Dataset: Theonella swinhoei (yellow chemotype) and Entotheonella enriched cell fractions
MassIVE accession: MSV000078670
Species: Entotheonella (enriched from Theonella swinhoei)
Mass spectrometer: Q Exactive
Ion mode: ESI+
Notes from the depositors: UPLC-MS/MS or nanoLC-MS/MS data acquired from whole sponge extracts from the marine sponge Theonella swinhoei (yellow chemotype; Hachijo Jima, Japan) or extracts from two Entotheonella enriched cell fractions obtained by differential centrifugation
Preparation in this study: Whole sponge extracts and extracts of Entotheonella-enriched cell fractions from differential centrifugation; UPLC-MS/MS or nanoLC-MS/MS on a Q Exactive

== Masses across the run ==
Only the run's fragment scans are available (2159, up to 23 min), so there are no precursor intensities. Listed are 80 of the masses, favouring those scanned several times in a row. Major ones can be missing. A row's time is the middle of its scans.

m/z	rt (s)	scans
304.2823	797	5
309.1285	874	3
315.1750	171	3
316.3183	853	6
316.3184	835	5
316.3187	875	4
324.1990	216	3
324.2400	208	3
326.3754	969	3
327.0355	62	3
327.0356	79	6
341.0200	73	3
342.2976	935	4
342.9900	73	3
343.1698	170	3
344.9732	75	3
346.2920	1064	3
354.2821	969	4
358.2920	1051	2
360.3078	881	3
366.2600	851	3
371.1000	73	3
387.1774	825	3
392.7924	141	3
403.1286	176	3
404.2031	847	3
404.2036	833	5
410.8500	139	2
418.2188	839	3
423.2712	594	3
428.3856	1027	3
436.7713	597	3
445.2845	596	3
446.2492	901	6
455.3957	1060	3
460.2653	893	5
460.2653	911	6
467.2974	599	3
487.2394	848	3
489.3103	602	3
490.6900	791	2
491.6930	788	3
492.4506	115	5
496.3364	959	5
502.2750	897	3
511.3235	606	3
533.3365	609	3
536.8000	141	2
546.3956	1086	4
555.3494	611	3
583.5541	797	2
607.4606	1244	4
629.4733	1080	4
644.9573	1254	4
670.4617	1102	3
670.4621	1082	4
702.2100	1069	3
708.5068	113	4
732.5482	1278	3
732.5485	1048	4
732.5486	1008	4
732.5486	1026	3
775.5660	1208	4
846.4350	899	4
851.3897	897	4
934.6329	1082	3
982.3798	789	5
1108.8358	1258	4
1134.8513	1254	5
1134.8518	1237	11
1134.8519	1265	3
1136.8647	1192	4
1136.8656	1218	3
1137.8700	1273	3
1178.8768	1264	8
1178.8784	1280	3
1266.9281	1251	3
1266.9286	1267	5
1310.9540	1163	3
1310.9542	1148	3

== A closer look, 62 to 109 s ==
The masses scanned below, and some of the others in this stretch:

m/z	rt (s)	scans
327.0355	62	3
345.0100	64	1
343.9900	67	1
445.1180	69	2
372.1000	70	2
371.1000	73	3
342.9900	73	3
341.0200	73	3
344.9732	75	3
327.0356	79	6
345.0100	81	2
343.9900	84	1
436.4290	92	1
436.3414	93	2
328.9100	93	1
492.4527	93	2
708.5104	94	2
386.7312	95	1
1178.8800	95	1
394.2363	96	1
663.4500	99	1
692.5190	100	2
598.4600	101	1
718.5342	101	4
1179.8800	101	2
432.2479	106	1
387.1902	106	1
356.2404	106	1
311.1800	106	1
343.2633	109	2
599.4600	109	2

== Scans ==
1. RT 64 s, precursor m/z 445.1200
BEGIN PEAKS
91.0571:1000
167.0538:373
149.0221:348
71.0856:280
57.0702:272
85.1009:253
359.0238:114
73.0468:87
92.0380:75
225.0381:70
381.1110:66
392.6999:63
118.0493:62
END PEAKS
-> Low-mass fragments fit 118.0493 C4H8NO3+, 85.1009 C6H13+, 71.0856 C5H11+, 57.0702 C4H9+.

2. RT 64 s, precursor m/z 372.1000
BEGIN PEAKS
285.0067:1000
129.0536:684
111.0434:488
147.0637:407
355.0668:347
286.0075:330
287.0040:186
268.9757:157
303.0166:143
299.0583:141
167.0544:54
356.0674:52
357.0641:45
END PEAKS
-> Reads as siloxane background ion.

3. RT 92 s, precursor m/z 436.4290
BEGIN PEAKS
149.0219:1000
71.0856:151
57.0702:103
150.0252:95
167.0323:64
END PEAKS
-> Low-mass fragments fit 71.0856 C5H11+, 57.0702 C4H9+.

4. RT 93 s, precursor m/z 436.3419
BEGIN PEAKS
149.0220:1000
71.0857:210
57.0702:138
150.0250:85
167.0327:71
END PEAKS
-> Formula candidates: C23H50NO4S+ 0.27. Low-mass fragments fit 71.0857 C5H11+, 57.0702 C4H9+.

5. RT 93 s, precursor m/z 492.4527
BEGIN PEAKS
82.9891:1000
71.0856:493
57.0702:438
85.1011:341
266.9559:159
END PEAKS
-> Low-mass fragments fit 85.1011 C6H13+, 71.0856 C5H11+, 57.0702 C4H9+.

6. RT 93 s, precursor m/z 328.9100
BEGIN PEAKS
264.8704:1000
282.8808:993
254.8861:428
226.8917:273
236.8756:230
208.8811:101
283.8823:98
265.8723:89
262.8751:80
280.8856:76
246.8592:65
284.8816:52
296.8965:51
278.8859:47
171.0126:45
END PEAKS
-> Reads as inorganic or metal-containing ion.

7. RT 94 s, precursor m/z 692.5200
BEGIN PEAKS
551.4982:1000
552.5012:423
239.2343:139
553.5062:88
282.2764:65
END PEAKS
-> Level 3: PE 32:0 | C37H74NO8P | [M+H]+.
Peak assignments: 551.4982 C35H67O4+; 282.2764 C18H36NO+; 239.2343 C16H31O+

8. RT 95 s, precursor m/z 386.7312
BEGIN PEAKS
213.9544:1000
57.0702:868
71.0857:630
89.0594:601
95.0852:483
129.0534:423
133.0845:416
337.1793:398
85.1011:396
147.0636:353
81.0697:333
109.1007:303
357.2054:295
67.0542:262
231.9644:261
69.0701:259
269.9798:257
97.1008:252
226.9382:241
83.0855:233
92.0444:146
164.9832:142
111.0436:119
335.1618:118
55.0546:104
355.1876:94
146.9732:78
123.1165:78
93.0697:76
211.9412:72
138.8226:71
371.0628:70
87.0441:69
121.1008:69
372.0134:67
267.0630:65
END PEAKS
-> Low-mass fragments fit 123.1165 C9H15+, 121.1008 C9H13+, 111.0436 C6H7O2+, 109.1007 C8H13+, 97.1008 C7H13+, 95.0852 C7H11+, 93.0697 C7H9+, 89.0594 C4H9O2+, 87.0441 C4H7O2+, 85.1011 C6H13+, 83.0855 C6H11+, 81.0697 C6H9+, 71.0857 C5H11+, 69.0701 C5H9+, 67.0542 C5H7+, 57.0702 C4H9+. Possible markers: 89.0594 (polyethylene glycol unit).

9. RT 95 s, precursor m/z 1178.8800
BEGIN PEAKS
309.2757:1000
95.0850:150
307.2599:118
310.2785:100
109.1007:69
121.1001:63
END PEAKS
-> Low-mass fragments fit 121.1001 C9H13+, 109.1007 C8H13+, 95.0850 C7H11+.

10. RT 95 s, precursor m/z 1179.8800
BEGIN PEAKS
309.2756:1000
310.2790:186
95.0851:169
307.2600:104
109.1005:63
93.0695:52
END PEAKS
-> Low-mass fragments fit 109.1005 C8H13+, 95.0851 C7H11+, 93.0695 C7H9+.

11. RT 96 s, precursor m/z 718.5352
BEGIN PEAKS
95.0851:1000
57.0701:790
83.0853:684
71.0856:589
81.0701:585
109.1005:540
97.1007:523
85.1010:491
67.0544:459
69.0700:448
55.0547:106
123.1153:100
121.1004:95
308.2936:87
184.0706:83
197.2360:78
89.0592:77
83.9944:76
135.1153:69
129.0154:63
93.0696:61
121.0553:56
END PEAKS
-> The ion is C39H77NO8P+.
Peak assignments: 308.2936 C20H38NO+; 135.1153 C10H15+; 123.1153 C9H15+; 121.1004 C9H13+; 109.1005 C8H13+; 97.1007 C7H13+; 95.0851 C7H11+; 93.0696 C7H9+; 85.1010 C6H13+; 83.0853 C6H11+; 81.0701 C6H9+; 71.0856 C5H11+; 69.0700 C5H9+; 67.0544 C5H7+; 57.0701 C4H9+; 55.0547 C4H7+

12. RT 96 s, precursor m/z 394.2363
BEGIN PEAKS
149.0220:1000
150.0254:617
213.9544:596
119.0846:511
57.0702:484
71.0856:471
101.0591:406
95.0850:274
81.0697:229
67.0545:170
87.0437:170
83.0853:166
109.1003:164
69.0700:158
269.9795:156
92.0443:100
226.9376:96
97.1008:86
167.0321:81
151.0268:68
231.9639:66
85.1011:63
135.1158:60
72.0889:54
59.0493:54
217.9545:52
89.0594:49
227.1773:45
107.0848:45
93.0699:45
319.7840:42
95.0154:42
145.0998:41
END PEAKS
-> Low-mass fragments fit 135.1158 C10H15+, 119.0846 C9H11+, 109.1003 C8H13+, 101.0591 C5H9O2+, 97.1008 C7H13+, 95.0850 C7H11+, 87.0437 C4H7O2+, 85.1011 C6H13+, 83.0853 C6H11+, 81.0697 C6H9+, 71.0856 C5H11+, 69.0700 C5H9+, 67.0545 C5H7+, 59.0493 C3H7O+, 57.0702 C4H9+.

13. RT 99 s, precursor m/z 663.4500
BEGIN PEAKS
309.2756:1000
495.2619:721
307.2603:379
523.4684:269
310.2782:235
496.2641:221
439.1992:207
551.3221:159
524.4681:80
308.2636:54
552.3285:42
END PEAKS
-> Tentative composition C42H64O4P+. Some main peaks are unassigned, so the spectrum may be mixed.

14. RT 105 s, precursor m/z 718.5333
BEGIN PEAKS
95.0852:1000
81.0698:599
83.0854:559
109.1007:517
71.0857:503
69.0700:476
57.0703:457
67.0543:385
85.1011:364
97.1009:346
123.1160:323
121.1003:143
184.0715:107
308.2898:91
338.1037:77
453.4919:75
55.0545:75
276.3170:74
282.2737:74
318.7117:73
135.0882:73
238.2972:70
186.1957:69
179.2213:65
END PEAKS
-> The ion is C39H77NO8P+. Likely class: Glycerophospholipids.
Peak assignments: 184.0715 C5H15NO4P+; 123.1160 C9H15+; 121.1003 C9H13+; 109.1007 C8H13+; 97.1009 C7H13+; 95.0852 C7H11+; 85.1011 C6H13+; 83.0854 C6H11+; 81.0698 C6H9+; 71.0857 C5H11+; 69.0700 C5H9+; 67.0543 C5H7+; 57.0703 C4H9+; 55.0545 C4H7+

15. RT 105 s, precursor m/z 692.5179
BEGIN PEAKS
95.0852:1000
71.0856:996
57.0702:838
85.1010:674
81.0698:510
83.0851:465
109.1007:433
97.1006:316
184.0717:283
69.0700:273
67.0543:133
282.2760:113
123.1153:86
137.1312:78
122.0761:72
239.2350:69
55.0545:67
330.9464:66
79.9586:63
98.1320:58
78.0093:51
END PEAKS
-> The ion is C37H75NO8P+.
Peak assignments: 282.2760 C18H36NO+; 239.2350 C16H31O+; 184.0717 C5H15NO4P+; 137.1312 C10H17+; 123.1153 C9H15+; 109.1007 C8H13+; 97.1006 C7H13+; 95.0852 C7H11+; 85.1010 C6H13+; 83.0851 C6H11+; 81.0698 C6H9+; 71.0856 C5H11+; 69.0700 C5H9+; 67.0543 C5H7+; 57.0702 C4H9+; 55.0545 C4H7+

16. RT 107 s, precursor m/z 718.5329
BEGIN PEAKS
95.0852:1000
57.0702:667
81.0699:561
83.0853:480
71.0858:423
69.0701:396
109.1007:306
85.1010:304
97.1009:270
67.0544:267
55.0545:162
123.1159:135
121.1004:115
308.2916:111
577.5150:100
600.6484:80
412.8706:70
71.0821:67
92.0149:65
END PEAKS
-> [M+H]+ of PE 34:1, C39H76NO8P.
Peak assignments: 577.5150 C37H69O4+; 308.2916 C20H38NO+; 123.1159 C9H15+; 121.1004 C9H13+; 109.1007 C8H13+; 97.1009 C7H13+; 95.0852 C7H11+; 85.1010 C6H13+; 83.0853 C6H11+; 81.0699 C6H9+; 71.0858 C5H11+; 69.0701 C5H9+; 67.0544 C5H7+; 57.0702 C4H9+; 55.0545 C4H7+

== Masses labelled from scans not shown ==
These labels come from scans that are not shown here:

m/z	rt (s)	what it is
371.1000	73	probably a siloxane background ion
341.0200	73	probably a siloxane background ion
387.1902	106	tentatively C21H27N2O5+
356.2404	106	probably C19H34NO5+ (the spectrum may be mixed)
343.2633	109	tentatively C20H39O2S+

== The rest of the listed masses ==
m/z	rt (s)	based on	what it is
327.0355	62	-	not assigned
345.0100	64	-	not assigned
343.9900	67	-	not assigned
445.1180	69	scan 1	not assigned
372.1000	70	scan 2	probably a siloxane background ion
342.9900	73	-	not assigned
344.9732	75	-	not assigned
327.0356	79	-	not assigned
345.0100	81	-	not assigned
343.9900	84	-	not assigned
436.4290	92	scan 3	not assigned
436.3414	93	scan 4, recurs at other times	not assigned (perhaps background, or a peak's tail)
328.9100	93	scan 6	probably an inorganic or metal-containing ion
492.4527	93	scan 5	not assigned
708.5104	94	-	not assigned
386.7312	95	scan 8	not assigned
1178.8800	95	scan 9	not assigned
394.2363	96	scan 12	not assigned
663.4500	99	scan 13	tentatively C42H64O4P+ (the spectrum may be mixed)
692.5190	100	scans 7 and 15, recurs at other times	PE 32:0, C37H74NO8P [M+H]+ (perhaps background, or a peak's tail)
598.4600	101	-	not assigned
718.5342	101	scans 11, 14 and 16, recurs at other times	PE 34:1, C39H76NO8P [M+H]+ (perhaps background, or a peak's tail)
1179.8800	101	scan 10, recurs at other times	not assigned (perhaps background, or a peak's tail)
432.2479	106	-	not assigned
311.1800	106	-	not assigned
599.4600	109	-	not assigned